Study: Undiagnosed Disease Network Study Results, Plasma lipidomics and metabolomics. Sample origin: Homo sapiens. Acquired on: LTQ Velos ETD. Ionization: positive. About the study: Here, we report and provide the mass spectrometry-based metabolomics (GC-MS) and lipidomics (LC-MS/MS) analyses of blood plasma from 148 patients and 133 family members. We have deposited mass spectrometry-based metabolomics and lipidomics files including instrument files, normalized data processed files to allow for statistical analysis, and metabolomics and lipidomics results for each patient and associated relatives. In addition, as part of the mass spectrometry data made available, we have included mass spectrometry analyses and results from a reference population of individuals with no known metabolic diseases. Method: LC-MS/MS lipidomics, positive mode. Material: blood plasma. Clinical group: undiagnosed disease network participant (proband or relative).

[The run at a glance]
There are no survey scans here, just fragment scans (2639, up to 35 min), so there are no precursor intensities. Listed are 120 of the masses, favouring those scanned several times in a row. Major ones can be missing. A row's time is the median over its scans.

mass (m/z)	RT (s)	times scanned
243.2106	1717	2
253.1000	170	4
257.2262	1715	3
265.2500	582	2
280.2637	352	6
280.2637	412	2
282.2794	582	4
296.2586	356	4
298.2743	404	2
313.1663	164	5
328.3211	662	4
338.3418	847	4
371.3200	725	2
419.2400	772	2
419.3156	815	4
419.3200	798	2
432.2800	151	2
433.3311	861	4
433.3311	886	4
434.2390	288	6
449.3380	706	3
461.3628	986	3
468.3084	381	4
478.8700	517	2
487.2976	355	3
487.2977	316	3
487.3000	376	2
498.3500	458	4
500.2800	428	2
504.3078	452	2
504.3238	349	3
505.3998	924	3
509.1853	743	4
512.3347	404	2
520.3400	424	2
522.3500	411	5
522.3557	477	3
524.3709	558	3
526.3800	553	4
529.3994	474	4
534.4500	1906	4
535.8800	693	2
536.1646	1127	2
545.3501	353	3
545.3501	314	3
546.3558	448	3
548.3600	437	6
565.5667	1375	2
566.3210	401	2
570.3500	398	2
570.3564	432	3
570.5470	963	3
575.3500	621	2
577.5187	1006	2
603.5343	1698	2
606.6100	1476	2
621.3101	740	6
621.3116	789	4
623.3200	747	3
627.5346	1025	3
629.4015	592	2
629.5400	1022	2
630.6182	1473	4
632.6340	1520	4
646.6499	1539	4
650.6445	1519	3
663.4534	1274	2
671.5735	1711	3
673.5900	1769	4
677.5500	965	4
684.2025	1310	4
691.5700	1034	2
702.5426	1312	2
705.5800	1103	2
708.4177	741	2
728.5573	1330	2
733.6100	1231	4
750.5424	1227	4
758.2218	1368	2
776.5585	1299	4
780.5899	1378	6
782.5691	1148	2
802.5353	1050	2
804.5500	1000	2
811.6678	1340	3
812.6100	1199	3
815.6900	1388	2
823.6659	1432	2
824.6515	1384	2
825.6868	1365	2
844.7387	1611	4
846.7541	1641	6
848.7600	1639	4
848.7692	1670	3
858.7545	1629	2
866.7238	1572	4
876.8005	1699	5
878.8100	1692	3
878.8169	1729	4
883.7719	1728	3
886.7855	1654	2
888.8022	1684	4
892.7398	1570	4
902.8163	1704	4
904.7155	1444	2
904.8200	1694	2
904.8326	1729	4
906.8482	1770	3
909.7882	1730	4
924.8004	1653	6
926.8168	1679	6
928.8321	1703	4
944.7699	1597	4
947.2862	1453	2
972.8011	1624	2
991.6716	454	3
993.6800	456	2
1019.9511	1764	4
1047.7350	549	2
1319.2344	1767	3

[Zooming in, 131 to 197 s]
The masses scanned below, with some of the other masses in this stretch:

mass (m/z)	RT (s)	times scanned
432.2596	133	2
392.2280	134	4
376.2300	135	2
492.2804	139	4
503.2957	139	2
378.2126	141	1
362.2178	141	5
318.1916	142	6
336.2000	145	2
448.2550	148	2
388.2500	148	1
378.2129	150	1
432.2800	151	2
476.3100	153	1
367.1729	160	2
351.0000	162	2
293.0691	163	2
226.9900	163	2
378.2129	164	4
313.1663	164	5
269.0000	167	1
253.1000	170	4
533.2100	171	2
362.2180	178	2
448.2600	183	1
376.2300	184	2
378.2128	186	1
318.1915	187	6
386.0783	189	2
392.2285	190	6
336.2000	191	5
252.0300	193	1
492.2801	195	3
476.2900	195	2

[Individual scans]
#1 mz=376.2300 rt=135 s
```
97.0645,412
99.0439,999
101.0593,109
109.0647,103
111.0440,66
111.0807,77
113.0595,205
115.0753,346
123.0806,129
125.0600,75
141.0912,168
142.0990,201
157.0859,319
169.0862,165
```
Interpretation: Tentative formulas, best first: C16H35NNaO7+, score 0.76; C22H34NO2S+, score 0.24. Top candidate: [M+Na]+ of C16H35NO7. Under C16H35NNaO7+: assigned product ions: 169.0862 C9H13O3+, 157.0859 C8H13O3+, 141.0912 C8H13O2+, 125.0600 C7H9O2+, 123.0806 C8H11O+, 115.0753 C6H11O2+, 113.0595 C6H9O2+, 111.0807 C7H11O+, 111.0440 C6H7O2+, 109.0647 C7H9O+, 101.0593 C5H9O2+, 99.0439 C5H7O2+, 97.0645 C6H9O+. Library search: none.

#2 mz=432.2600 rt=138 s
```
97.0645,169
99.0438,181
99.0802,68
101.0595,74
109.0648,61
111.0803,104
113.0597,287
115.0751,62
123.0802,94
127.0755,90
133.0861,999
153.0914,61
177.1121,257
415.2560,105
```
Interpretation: Fragments with one fitting formula: 153.0914 C9H13O2+, 133.0861 C6H13O3+, 127.0755 C7H11O2+, 113.0597 C6H9O2+, 111.0803 C7H11O+, 109.0648 C7H9O+. Possible markers: 133.0861 (polyethylene glycol unit). Tentative formulas, best first: C21H38NO8+, score 0.49. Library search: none.

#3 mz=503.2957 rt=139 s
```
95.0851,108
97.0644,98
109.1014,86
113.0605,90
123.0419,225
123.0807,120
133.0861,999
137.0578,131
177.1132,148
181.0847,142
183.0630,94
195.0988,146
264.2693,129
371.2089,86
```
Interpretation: Fragments with one fitting formula: 133.0861 C6H13O3+, 123.0807 C8H11O+, 113.0605 C6H9O2+, 109.1014 C8H13+, 95.0851 C7H11+. Possible markers: 133.0861 (polyethylene glycol unit). No formula scored well. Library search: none.

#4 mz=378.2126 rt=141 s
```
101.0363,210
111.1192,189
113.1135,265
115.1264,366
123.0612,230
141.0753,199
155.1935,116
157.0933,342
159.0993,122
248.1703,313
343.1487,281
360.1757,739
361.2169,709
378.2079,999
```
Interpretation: No formula scored well. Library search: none.

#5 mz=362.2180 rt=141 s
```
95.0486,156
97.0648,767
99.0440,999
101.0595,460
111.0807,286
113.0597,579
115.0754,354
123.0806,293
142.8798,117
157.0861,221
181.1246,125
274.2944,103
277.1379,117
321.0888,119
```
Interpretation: C17H32NO7+; most likely C17H28O7 as [M+NH4]+. No structure assigned.
Annotated peaks:
  m/z 95.0486 C6H7O+
  m/z 97.0648 C6H9O+
  m/z 99.0440 C5H7O2+
  m/z 101.0595 C5H9O2+
  m/z 111.0807 C7H11O+
  m/z 113.0597 C6H9O2+
  m/z 115.0754 C6H11O2+
  m/z 123.0806 C8H11O+
  m/z 157.0861 C8H13O3+

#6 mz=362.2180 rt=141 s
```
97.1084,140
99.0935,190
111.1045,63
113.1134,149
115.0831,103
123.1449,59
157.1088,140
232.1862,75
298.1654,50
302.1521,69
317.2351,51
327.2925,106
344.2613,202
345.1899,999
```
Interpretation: The ion is C17H32NO7+. This scan alone may not settle the call.

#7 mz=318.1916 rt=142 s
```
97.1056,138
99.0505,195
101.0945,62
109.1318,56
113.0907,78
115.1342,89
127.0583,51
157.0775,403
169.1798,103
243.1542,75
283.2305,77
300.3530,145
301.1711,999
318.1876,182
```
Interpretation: The ion is C15H28NO6+. This scan alone may not settle the call. Much of the strong signal is not assigned to this ion.

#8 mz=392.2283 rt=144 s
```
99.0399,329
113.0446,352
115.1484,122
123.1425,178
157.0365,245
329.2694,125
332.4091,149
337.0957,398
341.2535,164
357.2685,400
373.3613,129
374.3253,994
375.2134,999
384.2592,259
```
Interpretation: Best ion formula, uncertain: C18H34NO8+. This scan alone may not settle the call.

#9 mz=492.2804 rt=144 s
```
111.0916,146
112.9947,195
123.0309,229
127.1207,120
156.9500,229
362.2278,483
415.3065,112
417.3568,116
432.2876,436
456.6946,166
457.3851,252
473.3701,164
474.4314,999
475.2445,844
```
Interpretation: Fragments with one fitting formula: 111.0916 C6H11N2+. No formula scored well. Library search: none.

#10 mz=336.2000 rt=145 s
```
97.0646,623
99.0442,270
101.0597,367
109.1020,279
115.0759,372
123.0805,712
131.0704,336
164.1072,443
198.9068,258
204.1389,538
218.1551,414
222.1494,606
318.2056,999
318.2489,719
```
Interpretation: Fragments with one fitting formula: 164.1072 C10H14NO+, 131.0704 C6H11O3+, 123.0805 C8H11O+, 115.0759 C6H11O2+, 101.0597 C5H9O2+, 99.0442 C5H7O2+, 97.0646 C6H9O+. No formula scored well. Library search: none.

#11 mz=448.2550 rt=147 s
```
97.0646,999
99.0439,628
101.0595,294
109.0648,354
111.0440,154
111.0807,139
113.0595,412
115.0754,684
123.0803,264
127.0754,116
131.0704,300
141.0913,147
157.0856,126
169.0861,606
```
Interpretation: Best ion formula, uncertain: C21H38NO9+.
Annotated peaks:
  m/z 97.0646 C6H9O+
  m/z 99.0439 C5H7O2+
  m/z 101.0595 C5H9O2+
  m/z 109.0648 C7H9O+
  m/z 111.0440 C6H7O2+
  m/z 111.0807 C7H11O+
  m/z 113.0595 C6H9O2+
  m/z 115.0754 C6H11O2+
  m/z 123.0803 C8H11O+
  m/z 127.0754 C7H11O2+
  m/z 131.0704 C6H11O3+
  m/z 141.0913 C8H13O2+
  m/z 157.0856 C8H13O3+
  m/z 169.0861 C9H13O3+

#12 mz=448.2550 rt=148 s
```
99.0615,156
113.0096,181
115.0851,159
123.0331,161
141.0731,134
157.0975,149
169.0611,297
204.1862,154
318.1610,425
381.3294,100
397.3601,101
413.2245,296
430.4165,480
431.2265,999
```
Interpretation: Fragments with one fitting formula: 169.0611 C7H9N2O3+, 157.0975 C7H13N2O2+. No formula scored well. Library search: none.

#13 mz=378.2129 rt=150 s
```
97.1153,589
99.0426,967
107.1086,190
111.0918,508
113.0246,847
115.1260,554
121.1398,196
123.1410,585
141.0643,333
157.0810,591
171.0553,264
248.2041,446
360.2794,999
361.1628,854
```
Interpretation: Fragments with one fitting formula: 111.0918 C6H11N2+. No formula scored well. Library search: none.

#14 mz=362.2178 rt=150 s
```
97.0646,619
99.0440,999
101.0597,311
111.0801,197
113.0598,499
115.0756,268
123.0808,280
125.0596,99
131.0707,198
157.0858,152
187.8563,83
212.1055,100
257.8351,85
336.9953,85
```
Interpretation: C17H32NO7+; most likely C17H28O7 as [M+NH4]+. No structure assigned.
Annotated peaks:
  m/z 97.0646 C6H9O+
  m/z 99.0440 C5H7O2+
  m/z 101.0597 C5H9O2+
  m/z 111.0801 C7H11O+
  m/z 113.0598 C6H9O2+
  m/z 115.0756 C6H11O2+
  m/z 123.0808 C8H11O+
  m/z 125.0596 C7H9O2+
  m/z 131.0707 C6H11O3+
  m/z 157.0858 C8H13O3+

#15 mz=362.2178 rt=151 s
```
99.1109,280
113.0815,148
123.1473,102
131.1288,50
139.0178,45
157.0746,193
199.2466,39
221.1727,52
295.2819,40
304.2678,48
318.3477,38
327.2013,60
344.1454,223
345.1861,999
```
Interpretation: The ion is C17H32NO7+. This scan alone may not settle the call.

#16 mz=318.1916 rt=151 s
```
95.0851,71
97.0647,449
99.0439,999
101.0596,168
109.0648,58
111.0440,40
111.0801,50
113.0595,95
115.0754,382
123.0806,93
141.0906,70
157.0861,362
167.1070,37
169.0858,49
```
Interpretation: C15H28NO6+; most likely C15H24O6 as [M+NH4]+. No structure assigned.
Chance of each structure for C15H24O6 [M+NH4]+:
  CC=COC1C(C2COC(C)(C)O2)OC2OC(C)(C)OC21 0.11
  none of these 0.89
Annotated peaks:
  m/z 95.0851 C7H11+
  m/z 97.0647 C6H9O+
  m/z 99.0439 C5H7O2+
  m/z 101.0596 C5H9O2+
  m/z 109.0648 C7H9O+
  m/z 111.0440 C6H7O2+
  m/z 111.0801 C7H11O+
  m/z 113.0595 C6H9O2+
  m/z 115.0754 C6H11O2+
  m/z 123.0806 C8H11O+
  m/z 141.0906 C8H13O2+
  m/z 157.0861 C8H13O3+
  m/z 169.0858 C9H13O3+

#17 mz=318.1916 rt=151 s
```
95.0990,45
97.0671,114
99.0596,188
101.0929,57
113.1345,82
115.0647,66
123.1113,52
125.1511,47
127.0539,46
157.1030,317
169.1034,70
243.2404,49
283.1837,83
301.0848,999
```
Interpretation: The ion is C15H28NO6+. This scan alone may not settle the call. Much of the strong signal is not assigned to this ion.

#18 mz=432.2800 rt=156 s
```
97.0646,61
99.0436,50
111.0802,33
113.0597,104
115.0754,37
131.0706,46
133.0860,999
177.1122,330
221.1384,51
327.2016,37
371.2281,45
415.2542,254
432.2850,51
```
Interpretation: Likely Nonaethylene glycol, OCCOCCOCCOCCOCCOCCOCCOCCOCCO (C18H38O10, [M+NH4]+). Likely class: Organooxygen compounds.
Chance of each structure for C18H38O10 [M+NH4]+:
  Nonaethylene glycol, OCCOCCOCCOCCOCCOCCOCCOCCOCCO 0.90
  none of these 0.10
Annotated peaks:
  m/z 97.0646 C6H9O+
  m/z 99.0436 C5H7O2+
  m/z 113.0597 C6H9O2+
  m/z 131.0706 C6H11O3+
  m/z 133.0860 C6H13O3+ (*CCOCCOCCO)
  m/z 177.1122 C8H17O4+ (*CCOCCOCCOCCO)
  m/z 221.1384 C10H21O5+ (*CCOCCOCCOCCOCCO)
  m/z 371.2281 C16H35O9+ (*OCCOCCOCCOCCOCCOCCOCCOCCO)
  m/z 415.2542 C18H39O10+
  m/z 432.2850 C18H42NO10+ precursor

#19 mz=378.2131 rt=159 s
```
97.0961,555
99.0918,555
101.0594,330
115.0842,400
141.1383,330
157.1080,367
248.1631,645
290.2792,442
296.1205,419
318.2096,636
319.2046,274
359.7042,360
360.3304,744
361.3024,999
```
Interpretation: Fragments with one fitting formula: 157.1080 C6H13N4O+, 141.1383 C8H17N2+, 99.0918 C5H11N2+. No formula scored well. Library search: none.

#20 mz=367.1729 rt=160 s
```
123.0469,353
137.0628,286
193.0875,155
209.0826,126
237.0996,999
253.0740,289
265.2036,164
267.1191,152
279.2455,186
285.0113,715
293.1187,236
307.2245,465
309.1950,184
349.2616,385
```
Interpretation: Best ion formula, uncertain: C17H28NaO7+. This scan alone may not settle the call. Much of the strong signal is not assigned to this ion.

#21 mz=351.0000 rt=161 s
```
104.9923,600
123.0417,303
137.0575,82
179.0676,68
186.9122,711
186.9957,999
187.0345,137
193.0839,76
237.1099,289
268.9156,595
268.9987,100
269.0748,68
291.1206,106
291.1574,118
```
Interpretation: Likely salt cluster ion: C8H12O8Na5+. This scan alone may not settle the call.

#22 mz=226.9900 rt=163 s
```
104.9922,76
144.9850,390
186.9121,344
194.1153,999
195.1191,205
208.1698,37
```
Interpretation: Likely inorganic or metal-containing ion. This scan alone may not settle the call.

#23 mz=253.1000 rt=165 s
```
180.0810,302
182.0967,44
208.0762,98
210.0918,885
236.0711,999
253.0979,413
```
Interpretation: Tentatively Oxcarbazepine, NC(=O)N1c2ccccc2CC(=O)c2ccccc21 (C15H12N2O2, [M+H]+).
Chance of each structure for C15H12N2O2 [M+H]+:
  Oxcarbazepine, NC(=O)N1c2ccccc2CC(=O)c2ccccc21 0.63
  Carbamazepine-10,11-epoxide, NC(=O)N1c2ccccc2C2OC2c2ccccc21 0.06
  2-Hydroxycarbamazepine, NC(=O)N1c2ccccc2C=Cc2cc(O)ccc21 0.05
  none of these 0.26
Annotated peaks:
  m/z 180.0810 C13H10N+
  m/z 182.0967 C13H12N+
  m/z 208.0762 C14H10NO+
  m/z 210.0918 C14H12NO+
  m/z 236.0711 C15H10NO2+
  m/z 253.0979 C15H13N2O2+ precursor

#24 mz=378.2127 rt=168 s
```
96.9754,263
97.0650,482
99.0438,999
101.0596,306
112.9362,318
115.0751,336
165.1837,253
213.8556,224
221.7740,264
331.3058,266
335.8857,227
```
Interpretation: Best ion formula, uncertain: C17H32NO8+. This ion alone may not settle the call.
Annotated peaks:
  m/z 97.0650 C6H9O+
  m/z 99.0438 C5H7O2+
  m/z 101.0596 C5H9O2+
  m/z 115.0751 C6H11O2+

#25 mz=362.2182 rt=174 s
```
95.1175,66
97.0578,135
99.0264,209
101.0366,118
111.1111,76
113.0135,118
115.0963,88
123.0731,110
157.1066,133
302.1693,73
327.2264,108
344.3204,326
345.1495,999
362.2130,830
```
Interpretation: Best ion formula, uncertain: C17H32NO7+. This scan alone may not settle the call.

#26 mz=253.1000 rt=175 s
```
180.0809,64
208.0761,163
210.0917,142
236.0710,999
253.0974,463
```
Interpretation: Tentatively Oxcarbazepine, NC(=O)N1c2ccccc2CC(=O)c2ccccc21 (C15H12N2O2, [M+H]+).
Chance of each structure for C15H12N2O2 [M+H]+:
  Oxcarbazepine, NC(=O)N1c2ccccc2CC(=O)c2ccccc21 0.63
  Carbamazepine-10,11-epoxide, NC(=O)N1c2ccccc2C2OC2c2ccccc21 0.06
  2-Hydroxycarbamazepine, NC(=O)N1c2ccccc2C=Cc2cc(O)ccc21 0.05
  none of these 0.26
Annotated peaks:
  m/z 180.0809 C13H10N+
  m/z 208.0761 C14H10NO+
  m/z 210.0917 C14H12NO+
  m/z 236.0710 C15H10NO2+
  m/z 253.0974 C15H13N2O2+ precursor

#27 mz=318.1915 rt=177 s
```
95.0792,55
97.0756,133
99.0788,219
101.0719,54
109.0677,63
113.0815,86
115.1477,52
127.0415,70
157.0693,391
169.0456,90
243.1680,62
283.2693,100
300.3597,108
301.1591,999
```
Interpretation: The ion is C15H28NO6+. This scan alone may not settle the call. Much of the strong signal is not assigned to this ion.

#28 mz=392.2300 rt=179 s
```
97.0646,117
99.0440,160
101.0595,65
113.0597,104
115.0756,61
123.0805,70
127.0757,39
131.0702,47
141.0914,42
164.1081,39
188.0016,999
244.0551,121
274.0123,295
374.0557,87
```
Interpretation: Best ion formula, uncertain: C19H30N5O4+. This scan alone may not settle the call.

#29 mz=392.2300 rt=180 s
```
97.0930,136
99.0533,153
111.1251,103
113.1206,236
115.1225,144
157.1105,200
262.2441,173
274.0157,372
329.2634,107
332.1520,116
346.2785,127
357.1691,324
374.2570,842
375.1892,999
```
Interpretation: Best ion formula, uncertain: C19H30N5O4+. This scan alone may not settle the call.

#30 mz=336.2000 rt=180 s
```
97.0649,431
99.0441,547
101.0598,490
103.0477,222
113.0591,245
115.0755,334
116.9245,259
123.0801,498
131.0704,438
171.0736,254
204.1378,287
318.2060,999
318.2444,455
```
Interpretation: Fragments with one fitting formula: 131.0704 C6H11O3+, 115.0755 C6H11O2+, 101.0598 C5H9O2+, 99.0441 C5H7O2+, 97.0649 C6H9O+. No formula scored well. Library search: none.

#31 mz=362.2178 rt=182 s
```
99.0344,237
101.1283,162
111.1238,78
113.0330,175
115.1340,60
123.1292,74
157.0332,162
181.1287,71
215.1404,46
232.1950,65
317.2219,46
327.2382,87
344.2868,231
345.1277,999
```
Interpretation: Best ion formula, uncertain: C17H32NO7+. This scan alone may not settle the call.

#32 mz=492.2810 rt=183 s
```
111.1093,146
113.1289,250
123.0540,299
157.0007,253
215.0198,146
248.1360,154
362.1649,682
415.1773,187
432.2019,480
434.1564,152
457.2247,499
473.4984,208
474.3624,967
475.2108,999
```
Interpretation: Best ion formula, uncertain: C23H42NO10+. This scan alone may not settle the call.

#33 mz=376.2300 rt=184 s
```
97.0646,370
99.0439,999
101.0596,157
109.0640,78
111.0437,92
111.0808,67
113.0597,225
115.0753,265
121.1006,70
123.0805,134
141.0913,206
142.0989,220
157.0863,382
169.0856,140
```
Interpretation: Tentative formulas, best first: C16H35NNaO7+, score 0.68. Top candidate: [M+Na]+ of C16H35NO7. Under C16H35NNaO7+: assigned ions: 169.0856 C9H13O3+, 157.0863 C8H13O3+, 141.0913 C8H13O2+, 123.0805 C8H11O+, 121.1006 C9H13+, 115.0753 C6H11O2+, 113.0597 C6H9O2+, 111.0808 C7H11O+, 111.0437 C6H7O2+, 109.0640 C7H9O+, 101.0596 C5H9O2+, 99.0439 C5H7O2+, 97.0646 C6H9O+. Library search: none.

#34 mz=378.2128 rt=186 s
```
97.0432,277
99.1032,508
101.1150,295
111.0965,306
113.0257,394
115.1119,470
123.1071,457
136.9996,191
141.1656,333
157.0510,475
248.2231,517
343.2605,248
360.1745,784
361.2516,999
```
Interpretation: Fragments with one fitting formula: 157.0510 C8H5N4+, 115.1119 C7H15O+. No formula scored well. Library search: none.

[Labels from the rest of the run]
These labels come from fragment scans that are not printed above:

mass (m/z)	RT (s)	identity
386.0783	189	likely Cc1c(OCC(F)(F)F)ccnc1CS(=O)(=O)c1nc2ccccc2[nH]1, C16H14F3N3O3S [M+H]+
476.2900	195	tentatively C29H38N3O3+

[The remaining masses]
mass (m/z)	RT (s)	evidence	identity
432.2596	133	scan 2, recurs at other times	no label (perhaps background, or a peak's tail)
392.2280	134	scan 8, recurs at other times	tentatively C18H34NO8+ (perhaps background, or a peak's tail)
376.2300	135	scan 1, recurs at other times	no label (perhaps background, or a peak's tail)
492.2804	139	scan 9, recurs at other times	no label (perhaps background, or a peak's tail)
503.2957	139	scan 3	no label
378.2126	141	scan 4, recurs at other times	no label (perhaps background, or a peak's tail)
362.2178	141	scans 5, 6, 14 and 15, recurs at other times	probably C17H28O7 [M+NH4]+ (perhaps background, or a peak's tail)
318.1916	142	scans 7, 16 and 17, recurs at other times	probably C15H24O6 [M+NH4]+ (perhaps background, or a peak's tail)
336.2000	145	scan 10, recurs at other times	no label (perhaps background, or a peak's tail)
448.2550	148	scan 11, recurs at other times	tentatively C21H38NO9+ (perhaps background, or a peak's tail)
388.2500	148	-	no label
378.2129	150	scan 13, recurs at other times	no label (perhaps background, or a peak's tail)
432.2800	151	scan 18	likely Nonaethylene glycol, C18H38O10 [M+NH4]+, usually a lab contaminant
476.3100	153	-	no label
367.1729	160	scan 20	tentatively C17H28NaO7+ (the spectrum may be mixed)
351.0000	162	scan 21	probably a salt cluster ion
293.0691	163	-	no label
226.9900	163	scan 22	probably an inorganic or metal-containing ion
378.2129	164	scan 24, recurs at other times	tentatively C17H32NO8+ (perhaps background, or a peak's tail)
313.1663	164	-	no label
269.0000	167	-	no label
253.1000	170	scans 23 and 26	tentatively Oxcarbazepine, C15H12N2O2 [M+H]+
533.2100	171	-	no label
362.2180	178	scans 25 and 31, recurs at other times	tentatively C17H32NO7+ (perhaps background, or a peak's tail)
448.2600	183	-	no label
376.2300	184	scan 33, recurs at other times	no label (perhaps background, or a peak's tail)
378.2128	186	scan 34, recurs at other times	no label (perhaps background, or a peak's tail)
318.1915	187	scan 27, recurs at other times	probably C15H28NO6+ (the spectrum may be mixed) (perhaps background, or a peak's tail)
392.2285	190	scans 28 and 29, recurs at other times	tentatively C19H30N5O4+ (perhaps background, or a peak's tail)
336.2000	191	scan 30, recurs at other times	no label (perhaps background, or a peak's tail)
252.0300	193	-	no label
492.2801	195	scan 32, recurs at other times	tentatively C23H42NO10+ (perhaps background, or a peak's tail)